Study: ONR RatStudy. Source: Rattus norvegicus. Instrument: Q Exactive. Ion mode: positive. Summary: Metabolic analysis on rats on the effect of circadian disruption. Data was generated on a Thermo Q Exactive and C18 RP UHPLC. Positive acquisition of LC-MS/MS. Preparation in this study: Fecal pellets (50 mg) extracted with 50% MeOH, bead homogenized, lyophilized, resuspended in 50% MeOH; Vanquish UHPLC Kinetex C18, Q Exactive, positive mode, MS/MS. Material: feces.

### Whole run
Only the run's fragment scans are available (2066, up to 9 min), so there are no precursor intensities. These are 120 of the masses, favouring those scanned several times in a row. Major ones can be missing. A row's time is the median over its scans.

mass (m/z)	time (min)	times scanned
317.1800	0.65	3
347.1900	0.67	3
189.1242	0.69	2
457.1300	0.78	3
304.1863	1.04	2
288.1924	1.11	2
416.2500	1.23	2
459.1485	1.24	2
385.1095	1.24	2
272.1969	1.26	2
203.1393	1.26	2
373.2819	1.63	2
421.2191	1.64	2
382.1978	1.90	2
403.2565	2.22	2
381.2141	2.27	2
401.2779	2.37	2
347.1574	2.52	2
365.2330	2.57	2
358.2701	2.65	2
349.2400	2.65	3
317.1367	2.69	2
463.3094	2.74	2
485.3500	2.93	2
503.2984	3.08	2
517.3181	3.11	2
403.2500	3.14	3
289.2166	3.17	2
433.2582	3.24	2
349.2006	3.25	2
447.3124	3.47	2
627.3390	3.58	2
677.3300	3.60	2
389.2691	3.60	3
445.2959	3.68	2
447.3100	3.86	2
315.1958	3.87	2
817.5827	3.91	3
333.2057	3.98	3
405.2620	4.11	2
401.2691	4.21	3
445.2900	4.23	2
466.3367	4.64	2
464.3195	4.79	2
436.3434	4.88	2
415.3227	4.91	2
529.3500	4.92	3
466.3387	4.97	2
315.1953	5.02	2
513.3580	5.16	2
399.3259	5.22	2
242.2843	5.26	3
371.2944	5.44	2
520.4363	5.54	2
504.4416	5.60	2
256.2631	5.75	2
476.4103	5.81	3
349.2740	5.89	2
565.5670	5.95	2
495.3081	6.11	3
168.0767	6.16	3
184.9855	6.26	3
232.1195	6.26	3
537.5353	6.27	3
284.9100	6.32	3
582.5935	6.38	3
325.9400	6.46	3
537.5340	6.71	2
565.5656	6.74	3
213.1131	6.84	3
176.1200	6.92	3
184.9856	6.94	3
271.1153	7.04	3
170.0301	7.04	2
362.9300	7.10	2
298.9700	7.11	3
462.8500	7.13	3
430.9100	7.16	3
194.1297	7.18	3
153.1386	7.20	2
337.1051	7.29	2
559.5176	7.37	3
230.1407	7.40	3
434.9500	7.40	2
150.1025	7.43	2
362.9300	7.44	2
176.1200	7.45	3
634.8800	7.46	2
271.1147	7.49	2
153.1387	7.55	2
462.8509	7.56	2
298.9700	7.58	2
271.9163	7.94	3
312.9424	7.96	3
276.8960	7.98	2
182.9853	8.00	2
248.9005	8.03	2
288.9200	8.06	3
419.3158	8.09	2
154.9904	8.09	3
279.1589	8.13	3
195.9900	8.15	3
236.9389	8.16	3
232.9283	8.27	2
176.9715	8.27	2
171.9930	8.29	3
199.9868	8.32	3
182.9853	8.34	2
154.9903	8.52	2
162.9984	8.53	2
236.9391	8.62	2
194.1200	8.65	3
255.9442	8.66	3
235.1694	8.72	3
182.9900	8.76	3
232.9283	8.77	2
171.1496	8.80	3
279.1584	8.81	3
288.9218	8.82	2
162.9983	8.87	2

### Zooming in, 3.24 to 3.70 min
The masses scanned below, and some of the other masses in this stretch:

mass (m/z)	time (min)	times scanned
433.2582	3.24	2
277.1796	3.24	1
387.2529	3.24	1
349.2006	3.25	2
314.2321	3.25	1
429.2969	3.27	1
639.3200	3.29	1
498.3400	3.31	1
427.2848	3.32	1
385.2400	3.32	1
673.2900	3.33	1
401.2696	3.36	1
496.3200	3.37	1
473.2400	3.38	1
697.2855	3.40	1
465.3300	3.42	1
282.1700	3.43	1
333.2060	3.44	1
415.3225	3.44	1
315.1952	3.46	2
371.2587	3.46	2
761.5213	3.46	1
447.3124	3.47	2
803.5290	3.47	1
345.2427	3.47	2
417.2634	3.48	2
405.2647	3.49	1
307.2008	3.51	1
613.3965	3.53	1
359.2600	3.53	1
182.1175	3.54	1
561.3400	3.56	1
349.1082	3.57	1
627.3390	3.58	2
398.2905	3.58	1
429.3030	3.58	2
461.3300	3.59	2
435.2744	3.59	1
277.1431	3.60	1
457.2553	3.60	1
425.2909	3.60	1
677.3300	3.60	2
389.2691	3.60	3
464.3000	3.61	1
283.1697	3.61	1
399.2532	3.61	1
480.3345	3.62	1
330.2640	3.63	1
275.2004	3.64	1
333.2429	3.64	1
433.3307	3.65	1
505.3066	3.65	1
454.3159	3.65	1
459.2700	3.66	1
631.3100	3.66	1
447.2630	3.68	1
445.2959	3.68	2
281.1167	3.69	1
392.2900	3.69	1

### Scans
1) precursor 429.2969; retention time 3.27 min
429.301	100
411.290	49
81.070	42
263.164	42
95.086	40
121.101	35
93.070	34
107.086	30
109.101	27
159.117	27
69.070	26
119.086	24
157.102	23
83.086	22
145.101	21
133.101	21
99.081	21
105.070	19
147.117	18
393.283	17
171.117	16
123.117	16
Low-mass fragments fit 171.117 C13H15+, 159.117 C12H15+, 157.102 C12H13+, 147.117 C11H15+, 145.101 C11H13+, 133.101 C10H13+, 123.117 C9H15+, 121.101 C9H13+, 119.086 C9H11+, 109.101 C8H13+, 107.086 C8H11+, 105.070 C8H9+, 95.086 C7H11+, 93.070 C7H9+, 83.086 C6H11+, 81.070 C6H9+, 69.070 C5H9+.

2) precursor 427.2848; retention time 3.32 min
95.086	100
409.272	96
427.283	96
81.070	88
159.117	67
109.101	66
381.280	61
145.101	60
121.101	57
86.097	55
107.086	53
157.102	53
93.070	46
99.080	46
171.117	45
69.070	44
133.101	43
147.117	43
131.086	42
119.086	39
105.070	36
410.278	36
Mass differences fit CH2O2 to 381.280. Low-mass fragments fit 171.117 C13H15+, 159.117 C12H15+, 157.102 C12H13+, 147.117 C11H15+, 145.101 C11H13+, 133.101 C10H13+, 131.086 C10H11+, 121.101 C9H13+, 119.086 C9H11+, 109.101 C8H13+, 107.086 C8H11+, 105.070 C8H9+, 95.086 C7H11+, 93.070 C7H9+, 86.097 C5H12N+, 81.070 C6H9+, 69.070 C5H9+.

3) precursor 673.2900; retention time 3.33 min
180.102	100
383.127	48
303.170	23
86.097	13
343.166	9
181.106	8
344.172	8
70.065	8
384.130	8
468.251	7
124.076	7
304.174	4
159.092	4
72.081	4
Low-mass fragments fit 86.097 C5H12N+, 70.065 C4H8N+.

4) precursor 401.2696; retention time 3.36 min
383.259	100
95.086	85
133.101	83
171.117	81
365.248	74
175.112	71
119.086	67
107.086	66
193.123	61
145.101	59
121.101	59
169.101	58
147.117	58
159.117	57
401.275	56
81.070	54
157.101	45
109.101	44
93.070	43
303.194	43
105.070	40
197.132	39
Mass differences fit H2O to 383.259, 2 H2O to 365.248. Low-mass fragments fit 171.117 C13H15+, 169.101 C13H13+, 159.117 C12H15+, 157.101 C12H13+, 147.117 C11H15+, 145.101 C11H13+, 133.101 C10H13+, 121.101 C9H13+, 119.086 C9H11+, 109.101 C8H13+, 107.086 C8H11+, 105.070 C8H9+, 95.086 C7H11+, 93.070 C7H9+, 81.070 C6H9+.

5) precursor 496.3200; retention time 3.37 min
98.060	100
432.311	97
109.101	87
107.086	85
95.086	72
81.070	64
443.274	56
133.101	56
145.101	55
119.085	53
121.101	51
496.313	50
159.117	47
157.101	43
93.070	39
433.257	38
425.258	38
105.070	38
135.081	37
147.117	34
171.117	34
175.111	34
Ranked ion formulas (unconfirmed): C27H47NO5P+, score 0.09. Low-mass fragments fit 171.117 C13H15+, 159.117 C12H15+, 157.101 C12H13+, 147.117 C11H15+, 145.101 C11H13+, 133.101 C10H13+, 121.101 C9H13+, 119.085 C9H11+, 109.101 C8H13+, 107.086 C8H11+, 105.070 C8H9+, 95.086 C7H11+, 93.070 C7H9+, 81.070 C6H9+.

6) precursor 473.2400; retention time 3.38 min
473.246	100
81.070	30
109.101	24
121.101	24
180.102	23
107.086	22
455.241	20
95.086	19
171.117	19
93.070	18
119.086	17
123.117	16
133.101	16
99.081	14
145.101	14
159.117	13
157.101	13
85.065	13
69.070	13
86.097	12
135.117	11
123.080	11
Low-mass fragments fit 171.117 C13H15+, 159.117 C12H15+, 157.101 C12H13+, 145.101 C11H13+, 135.117 C10H15+, 133.101 C10H13+, 123.117 C9H15+, 121.101 C9H13+, 119.086 C9H11+, 109.101 C8H13+, 107.086 C8H11+, 95.086 C7H11+, 93.070 C7H9+, 86.097 C5H12N+, 85.065 C5H9O+, 81.070 C6H9+, 69.070 C5H9+.

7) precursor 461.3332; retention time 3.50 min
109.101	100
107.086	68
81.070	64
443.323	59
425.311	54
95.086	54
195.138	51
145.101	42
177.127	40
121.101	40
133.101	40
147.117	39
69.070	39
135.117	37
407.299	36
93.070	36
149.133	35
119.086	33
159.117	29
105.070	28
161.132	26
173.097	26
Ranked ion formulas (unconfirmed): C22H45N4O6+, score 0.54. The first would be C22H44N4O6 as [M+H]+. Assuming C22H45N4O6+: assigned ions: 443.323 C22H43N4O5+, 425.311 C22H41N4O4+, 195.138 C12H19O2+, 177.127 C12H17O+, 173.097 C12H13O+, 161.132 C12H17+, 159.117 C12H15+, 149.133 C11H17+, 147.117 C11H15+, 145.101 C11H13+, 135.117 C10H15+, 133.101 C10H13+, 121.101 C9H13+, 119.086 C9H11+, 109.101 C8H13+, 107.086 C8H11+, 105.070 C8H9+, 95.086 C7H11+, 93.070 C7H9+, 81.070 C6H9+, 69.070 C5H9+. Mass differences fit H2O to 443.323, 2 H2O to 425.311.

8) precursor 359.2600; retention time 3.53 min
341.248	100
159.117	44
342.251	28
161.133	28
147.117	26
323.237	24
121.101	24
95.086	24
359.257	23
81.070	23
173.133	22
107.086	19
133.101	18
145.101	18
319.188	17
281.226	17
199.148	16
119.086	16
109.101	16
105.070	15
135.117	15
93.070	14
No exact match. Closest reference: ChenoDeoxyCholic acid, CC(CCC(=O)O)C1CCC2C3C(O)CC4CC(O)CCC4(C)C3CCC12C ([M+H-H2O]+ 375.2894), shifted by -16.0313 (-CH4). That gives C23H35O3+. The link is tentative.
Peak formulas, by exact mass:
- 81.070: C6H9+
- 93.070: C7H9+
- 95.086: C7H11+
- 105.070: C8H9+
- 107.086: C8H11+
- 109.101: C8H13+
- 119.086: C9H11+
- 121.101: C9H13+
- 133.101: C10H13+
- 135.117: C10H15+
- 145.101: C11H13+
- 147.117: C11H15+
- 159.117: C12H15+
- 161.133: C12H17+
- 173.133: C13H17+
- 199.148: C15H19+
- 323.237: C23H31O+ (2 H2O lost)
- 341.248: C23H33O2+ (H2O lost)
- 359.257: C23H35O3+ (precursor)

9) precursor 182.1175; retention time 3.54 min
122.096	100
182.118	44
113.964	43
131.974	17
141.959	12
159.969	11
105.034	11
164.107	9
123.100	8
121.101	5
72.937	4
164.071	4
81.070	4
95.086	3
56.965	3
C10H16NO2+; most likely C10H15NO2 as [M+H]+. No structure assigned. Confidence 0.96.
Possible structures for C10H15NO2 [M+H]+ (probability):
- 3-(2,4,5-trimethyl-1H-pyrrol-3-yl)propanoic acid, Cc1[nH]c(C)c(CCC(=O)O)c1C (13%)
- 3-(3,4,5-trimethyl-1H-pyrrol-2-yl)propanoic acid, Cc1[nH]c(CCC(=O)O)c(C)c1C (6%)
- none of these (81%)
Peak formulas, by exact mass:
- 105.034: C7H5O+
- 121.101: C9H13+ (CH3NO2 lost)
- 122.096: C8H12N+ (C2H4O2 lost)
- 164.107: C10H14NO+ (H2O lost)
- 182.118: C10H16NO2+ (precursor)

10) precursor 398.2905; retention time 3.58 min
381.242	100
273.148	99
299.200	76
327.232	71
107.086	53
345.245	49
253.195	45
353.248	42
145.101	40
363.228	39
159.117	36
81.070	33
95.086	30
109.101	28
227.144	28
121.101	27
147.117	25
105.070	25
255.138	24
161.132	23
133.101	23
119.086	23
C22H40NO5+; most likely C22H36O5 as [M+NH4]+. No structure assigned. Confidence 0.98. Likely class: Steroids and steroid derivatives.
Possible structures for C22H36O5 [M+NH4]+ (probability):
- Dinorhyocholic acid, CC(C(=O)O)C1CCC2C3C(O)C(O)C4CC(O)CCC4(C)C3CCC12C (8%)
- Dinoravicholic acid, CC(C(=O)O)C1C(O)CC2C3C(O)CC4CC(O)CCC4(C)C3CCC21C (4%)
- none of these (88%)
Peak formulas, by exact mass:
- 81.070: C6H9+
- 95.086: C7H11+
- 105.070: C8H9+
- 107.086: C8H11+
- 109.101: C8H13+
- 119.086: C9H11+
- 121.101: C9H13+
- 133.101: C10H13+
- 145.101: C11H13+
- 147.117: C11H15+
- 159.117: C12H15+
- 161.132: C12H17+
- 253.195: C19H25+
- 299.200: C20H27O2+
- 327.232: C22H31O2+
- 345.245: C22H33O3+ (2 H2O + NH3 lost)

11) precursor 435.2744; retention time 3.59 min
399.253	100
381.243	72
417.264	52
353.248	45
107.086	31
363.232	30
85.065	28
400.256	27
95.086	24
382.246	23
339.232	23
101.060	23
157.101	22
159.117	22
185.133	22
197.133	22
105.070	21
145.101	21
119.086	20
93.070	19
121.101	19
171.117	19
Level 3: related to the [M+H-2H2O]+ ion of 3alpha,6beta,7beta,12alpha-Tetrahydroxy-5beta-cholan-24-oic Acid, CC(CCC(=O)O)C1CCC2C3C(O)C(O)C4CC(O)CCC4(C)C3CC(O)C12C, with +CH2O2 (+46.0055 Da). That gives C25H39O6+. Treat the relationship as a lead only.
Peak formulas, by exact mass:
- 95.086: C7H11+
- 105.070: C8H9+
- 107.086: C8H11+
- 119.086: C9H11+
- 145.101: C11H13+
- 157.101: C12H13+
- 159.117: C12H15+
- 171.117: C13H15+
- 185.133: C14H17+
- 197.133: C15H17+
- 353.248: C24H33O2+
- 363.232: C25H31O2+
- 381.243: C25H33O3+ (3 H2O lost)
- 399.253: C25H35O4+ (2 H2O lost)
- 417.264: C25H37O5+ (H2O lost)

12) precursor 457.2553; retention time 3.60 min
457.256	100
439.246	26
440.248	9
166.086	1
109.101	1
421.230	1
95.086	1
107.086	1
C25H38NaO6+; most likely C25H38O6 as [M+Na]+. No structure assigned. Confidence 0.91.
Peak formulas, by exact mass:
- 439.246: C25H36NaO5+ (H2O lost)
- 457.256: C25H38NaO6+ (precursor)

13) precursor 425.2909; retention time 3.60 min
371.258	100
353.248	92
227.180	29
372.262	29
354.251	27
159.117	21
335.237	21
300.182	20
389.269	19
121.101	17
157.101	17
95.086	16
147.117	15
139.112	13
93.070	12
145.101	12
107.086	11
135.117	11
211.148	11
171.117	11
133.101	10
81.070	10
C24H41O6+; most likely C24H40O6 as [M+H]+. No structure assigned. Confidence 0.93. Likely class: Steroids and steroid derivatives.
Possible structures for C24H40O6 [M+H]+ (probability):
- CC(CCC(=O)O)C1CCC2C3C(O)C(O)C4CC(O)CCC4(C)C3CC(O)C12C (17%)
- CC(CCC(=O)O)C1(O)CCC2C3C(O)CC4CC(O)CCC4(C)C3CC(O)C21C (12%)
- CC(CCC(=O)O)C1C(O)CC2C3C(O)CC4CC(O)CCC4(C)C3CC(O)C21C (8%)
- 1beta-Hydroxycholic acid, CC(CCC(=O)O)C1CCC2C3C(O)CC4CC(O)CC(O)C4(C)C3CC(O)C12C (8%)
- none of these (55%)
Peak formulas, by exact mass:
- 81.070: C6H9+
- 93.070: C7H9+
- 95.086: C7H11+
- 107.086: C8H11+
- 121.101: C9H13+
- 133.101: C10H13+
- 135.117: C10H15+
- 139.112: C9H15O+
- 145.101: C11H13+
- 147.117: C11H15+
- 157.101: C12H13+
- 159.117: C12H15+
- 171.117: C13H15+
- 211.148: C16H19+
- 227.180: C17H23+
- 335.237: C24H31O+
- 353.248: C24H33O2+
- 371.258: C24H35O3+ (3 H2O lost)
- 389.269: C24H37O4+ (2 H2O lost)

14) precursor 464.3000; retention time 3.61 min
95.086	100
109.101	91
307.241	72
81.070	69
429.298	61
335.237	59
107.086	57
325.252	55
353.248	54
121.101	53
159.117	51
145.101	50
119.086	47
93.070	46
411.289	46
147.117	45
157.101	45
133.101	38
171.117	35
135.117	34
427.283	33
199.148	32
The ion is C26H42NO6+. Confidence 1.00. Likely class: Steroids and steroid derivatives.
Peak formulas, by exact mass:
- 81.070: C6H9+
- 93.070: C7H9+
- 95.086: C7H11+
- 107.086: C8H11+
- 109.101: C8H13+
- 119.086: C9H11+
- 121.101: C9H13+
- 133.101: C10H13+
- 135.117: C10H15+
- 145.101: C11H13+
- 147.117: C11H15+
- 157.101: C12H13+
- 159.117: C12H15+
- 171.117: C13H15+
- 199.148: C15H19+
- 307.241: C23H31+
- 325.252: C23H33O+
- 335.237: C24H31O+
- 353.248: C24H33O2+

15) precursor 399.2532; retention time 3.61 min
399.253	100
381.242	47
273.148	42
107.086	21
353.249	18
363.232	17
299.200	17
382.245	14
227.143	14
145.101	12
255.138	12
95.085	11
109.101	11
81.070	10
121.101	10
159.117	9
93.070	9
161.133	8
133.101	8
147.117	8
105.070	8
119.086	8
The ion is C25H35O4+. Confidence 1.00. Likely class: Prenol lipids.
Peak formulas, by exact mass:
- 81.070: C6H9+
- 93.070: C7H9+
- 95.085: C7H11+
- 105.070: C8H9+
- 107.086: C8H11+
- 109.101: C8H13+
- 119.086: C9H11+
- 121.101: C9H13+
- 133.101: C10H13+
- 145.101: C11H13+
- 147.117: C11H15+
- 159.117: C12H15+
- 161.133: C12H17+
- 227.143: C16H19O+
- 255.138: C17H19O2+
- 273.148: C17H21O3+
- 299.200: C20H27O2+
- 353.249: C24H33O2+ (CH2O2 lost)
- 363.232: C25H31O2+ (2 H2O lost)
- 381.242: C25H33O3+ (H2O lost)
- 399.253: C25H35O4+ (precursor)

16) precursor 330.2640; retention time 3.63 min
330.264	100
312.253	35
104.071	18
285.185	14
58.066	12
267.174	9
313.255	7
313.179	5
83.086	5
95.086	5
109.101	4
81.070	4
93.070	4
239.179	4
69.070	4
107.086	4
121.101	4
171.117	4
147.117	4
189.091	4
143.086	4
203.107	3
The ion is C18H36NO4+. Confidence 0.97.
Peak formulas, by exact mass:
- 58.066: C3H8N+
- 69.070: C5H9+
- 81.070: C6H9+
- 83.086: C6H11+
- 93.070: C7H9+
- 95.086: C7H11+
- 104.071: C4H10NO2+
- 107.086: C8H11+
- 109.101: C8H13+
- 121.101: C9H13+
- 143.086: C11H11+
- 147.117: C11H15+
- 171.117: C13H15+
- 312.253: C18H34NO3+ (H2O lost)
- 330.264: C18H36NO4+ (precursor)

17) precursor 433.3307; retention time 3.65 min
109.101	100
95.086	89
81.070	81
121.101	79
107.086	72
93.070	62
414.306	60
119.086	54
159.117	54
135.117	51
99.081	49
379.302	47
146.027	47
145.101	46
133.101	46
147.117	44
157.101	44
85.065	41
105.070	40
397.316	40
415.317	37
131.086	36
Tentatively Calcitetrol, C=C1C(=CC=C2CCCC3(C)C2CCC3C(C)CCC(O)C(C)(C)O)CC(O)CC1O or a related isomer (C27H44O4, [M+H]+). Confidence 0.51.
Possible structures for C27H44O4 [M+H]+ (probability):
- Calcitetrol, C=C1C(=CC=C2CCCC3(C)C2CCC3C(C)CCC(O)C(C)(C)O)CC(O)CC1O (41%)
- C=C1CCC(O)CC1=CC=C1CCCC2(C)C1CCC2C(C)(O)CC(O)CC(C)CO (9%)
- C=C1C(=CC=C2CCCC3(C)C2CCC3C(C)(O)CCCC(C)CO)CC(O)CC1O (7%)
- 1-alpha-25,26-dihydroxy-vitamin D3, C=C1C(=CC=C2CCCC3(C)C2CCC3C(C)CCCC(C)(O)CO)CC(O)CC1O (6%)
- C=C1CCC(O)CC1=CC=C1CCCC2(C)C1CCC2C(C)CCC(O)C(C)(O)CO (5%)
- none of these (32%)
Peak formulas, by exact mass:
- 81.070: C6H9+
- 85.065: C5H9O+
- 93.070: C7H9+
- 95.086: C7H11+
- 99.081: C6H11O+
- 105.070: C8H9+
- 107.086: C8H11+
- 109.101: C8H13+
- 119.086: C9H11+
- 121.101: C9H13+
- 131.086: C10H11+
- 133.101: C10H13+
- 135.117: C10H15+
- 145.101: C11H13+
- 147.117: C11H15+
- 157.101: C12H13+
- 159.117: C12H15+

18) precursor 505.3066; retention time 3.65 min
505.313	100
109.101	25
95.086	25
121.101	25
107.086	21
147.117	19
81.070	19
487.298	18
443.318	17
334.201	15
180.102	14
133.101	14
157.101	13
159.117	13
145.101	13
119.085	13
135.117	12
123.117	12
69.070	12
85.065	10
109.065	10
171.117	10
Ranked ion formulas (unconfirmed): C31H41N2O4+, score 0.67; C28H45N2O4S+, score 0.08. The first would be C31H40N2O4 as [M+H]+. Assuming C31H41N2O4+: assigned ions: 487.298 C31H39N2O3+, 334.201 C19H28NO4+, 180.102 C10H14NO2+, 171.117 C13H15+, 159.117 C12H15+, 157.101 C12H13+, 147.117 C11H15+, 145.101 C11H13+, 135.117 C10H15+, 133.101 C10H13+, 123.117 C9H15+, 121.101 C9H13+, 119.085 C9H11+, 109.101 C8H13+, 109.065 C7H9O+, 107.086 C8H11+, 95.086 C7H11+, 85.065 C5H9O+, 81.070 C6H9+, 69.070 C5H9+. Mass differences fit H2O to 487.298.

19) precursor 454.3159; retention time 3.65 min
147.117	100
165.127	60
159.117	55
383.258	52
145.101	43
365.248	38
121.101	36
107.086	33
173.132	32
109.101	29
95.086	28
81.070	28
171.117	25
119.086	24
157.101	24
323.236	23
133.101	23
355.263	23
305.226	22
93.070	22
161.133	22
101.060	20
C25H44NO6+; most likely C25H40O6 as [M+NH4]+. No structure assigned. Confidence 0.97. Likely class: Steroids and steroid derivatives.
Peak formulas, by exact mass:
- 81.070: C6H9+
- 93.070: C7H9+
- 95.086: C7H11+
- 101.060: C5H9O2+
- 107.086: C8H11+
- 109.101: C8H13+
- 119.086: C9H11+
- 121.101: C9H13+
- 133.101: C10H13+
- 145.101: C11H13+
- 147.117: C11H15+
- 157.101: C12H13+
- 159.117: C12H15+
- 161.133: C12H17+
- 165.127: C11H17O+
- 171.117: C13H15+
- 173.132: C13H17+
- 305.226: C23H29+
- 323.236: C23H31O+
- 355.263: C24H35O2+
- 365.248: C25H33O2+
- 383.258: C25H35O3+

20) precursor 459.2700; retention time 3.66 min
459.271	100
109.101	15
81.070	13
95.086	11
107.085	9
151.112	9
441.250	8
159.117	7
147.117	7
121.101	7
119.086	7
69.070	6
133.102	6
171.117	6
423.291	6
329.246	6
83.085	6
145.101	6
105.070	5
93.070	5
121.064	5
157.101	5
Elutes with scan 19, and together they fit one molecule, C25H40O6, as [M+NH4]+ there and [M+Na]+ here. Going by this scan only: Ranked ion formulas (unconfirmed): C22H39N2O8+, score 0.19. Low-mass fragments fit 171.117 C13H15+, 159.117 C12H15+, 157.101 C12H13+, 147.117 C11H15+, 145.101 C11H13+, 133.102 C10H13+, 121.101 C9H13+, 119.086 C9H11+, 109.101 C8H13+, 107.085 C8H11+, 105.070 C8H9+, 95.086 C7H11+, 93.070 C7H9+, 83.085 C6H11+, 81.070 C6H9+, 69.070 C5H9+.

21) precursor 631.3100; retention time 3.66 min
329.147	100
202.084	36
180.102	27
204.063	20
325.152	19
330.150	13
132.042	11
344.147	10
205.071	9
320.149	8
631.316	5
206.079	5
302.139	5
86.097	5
Ion formula probably C33H44N4NaO7+. Confidence 0.51.
Possible structures for C33H44N4O7 [M+Na]+ (probability):
- CCC1=C(C)C(Cc2[nH]c(Cc3[nH]c(CC4NC(=O)C(C)=C4CCO)c(C)c3CCC(=O)O)c(CCC(=O)O)c2C)NC1=O (25%)
- none of these (75%)
Peak formulas, by exact mass:
- 86.097: C5H12N+
- 132.042: C6H7NNaO+
- 180.102: C10H14NO2+
- 202.084: C10H13NNaO2+
- 204.063: C9H11NNaO3+
- 206.079: C9H13NNaO3+
- 302.139: C17H20NO4+
- 320.149: C17H22NO5+
- 631.316: C33H44N4NaO7+ (precursor)

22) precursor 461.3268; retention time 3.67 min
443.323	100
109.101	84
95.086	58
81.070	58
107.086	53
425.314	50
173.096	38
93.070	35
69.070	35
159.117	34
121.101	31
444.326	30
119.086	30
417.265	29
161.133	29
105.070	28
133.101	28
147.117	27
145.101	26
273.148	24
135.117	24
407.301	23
Ion formula probably C28H45O5+. Confidence 0.54.
Peak formulas, by exact mass:
- 69.070: C5H9+
- 81.070: C6H9+
- 93.070: C7H9+
- 95.086: C7H11+
- 105.070: C8H9+
- 107.086: C8H11+
- 109.101: C8H13+
- 119.086: C9H11+
- 121.101: C9H13+
- 133.101: C10H13+
- 135.117: C10H15+
- 145.101: C11H13+
- 147.117: C11H15+
- 159.117: C12H15+
- 161.133: C12H17+
- 173.096: C12H13O+
- 273.148: C17H21O3+
- 417.265: C25H37O5+ (C3H8 lost)

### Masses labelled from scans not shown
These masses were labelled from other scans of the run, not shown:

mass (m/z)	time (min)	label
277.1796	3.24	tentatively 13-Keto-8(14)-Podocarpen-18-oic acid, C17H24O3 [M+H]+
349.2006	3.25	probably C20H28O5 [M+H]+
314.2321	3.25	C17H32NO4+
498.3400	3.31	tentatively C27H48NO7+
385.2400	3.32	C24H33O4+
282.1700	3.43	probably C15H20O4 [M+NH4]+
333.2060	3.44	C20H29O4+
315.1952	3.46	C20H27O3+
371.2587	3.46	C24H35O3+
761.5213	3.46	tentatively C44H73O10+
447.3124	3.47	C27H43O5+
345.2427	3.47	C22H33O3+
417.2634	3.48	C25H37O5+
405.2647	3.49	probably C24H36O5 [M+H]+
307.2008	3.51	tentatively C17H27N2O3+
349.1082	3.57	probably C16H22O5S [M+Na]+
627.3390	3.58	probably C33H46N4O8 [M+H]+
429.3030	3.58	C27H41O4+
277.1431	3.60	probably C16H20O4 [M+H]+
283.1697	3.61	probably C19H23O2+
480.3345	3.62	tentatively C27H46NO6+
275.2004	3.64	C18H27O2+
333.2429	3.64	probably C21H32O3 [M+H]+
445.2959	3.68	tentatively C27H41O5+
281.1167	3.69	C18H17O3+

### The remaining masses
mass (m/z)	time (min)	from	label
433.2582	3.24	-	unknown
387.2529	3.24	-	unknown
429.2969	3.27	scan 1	unknown
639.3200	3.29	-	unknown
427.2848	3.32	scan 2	unknown
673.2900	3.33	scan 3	unknown
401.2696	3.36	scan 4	unknown
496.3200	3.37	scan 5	unknown
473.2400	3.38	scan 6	unknown
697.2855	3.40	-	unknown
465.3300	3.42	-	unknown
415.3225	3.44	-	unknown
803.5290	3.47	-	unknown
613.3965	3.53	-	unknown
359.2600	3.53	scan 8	C23H35O3+
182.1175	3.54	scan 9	probably C10H15NO2 [M+H]+
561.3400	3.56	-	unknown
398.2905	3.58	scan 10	probably C22H36O5 [M+NH4]+
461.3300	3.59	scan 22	tentatively C28H45O5+
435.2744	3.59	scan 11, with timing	probably [M+H]+ of the molecule that gives 457.2553 (C25H38O6)
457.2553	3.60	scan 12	probably C25H38O6 [M+Na]+
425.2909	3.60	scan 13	probably C24H40O6 [M+H]+
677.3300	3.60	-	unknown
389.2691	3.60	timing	probably [M+H-2H2O]+ of the molecule that gives 425.2909 (C24H40O6)
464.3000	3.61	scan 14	C26H42NO6+
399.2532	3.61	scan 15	C25H35O4+
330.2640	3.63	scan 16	C18H36NO4+
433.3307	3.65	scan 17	tentatively Calcitetrol or an isomer, C27H44O4 [M+H]+
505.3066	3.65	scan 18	unknown
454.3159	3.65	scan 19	probably C25H40O6 [M+NH4]+
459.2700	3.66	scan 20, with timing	probably [M+Na]+ of the molecule that gives 454.3159 (C25H40O6)
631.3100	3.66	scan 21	tentatively C33H44N4NaO7+
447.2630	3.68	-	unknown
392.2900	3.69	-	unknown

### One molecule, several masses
- At 3.60 min, 2 masses probably come from one molecule, C25H38O6: 457.2553 [M+Na]+ and 435.2744 [M+H]+.
- At 3.60 min, 2 masses probably come from one molecule, C24H40O6: 425.2909 [M+H]+ and 389.2691 [M+H-2H2O]+.
- At 3.65 min, 2 masses probably come from one molecule, C25H40O6: 454.3159 [M+NH4]+ and 459.2700 [M+Na]+.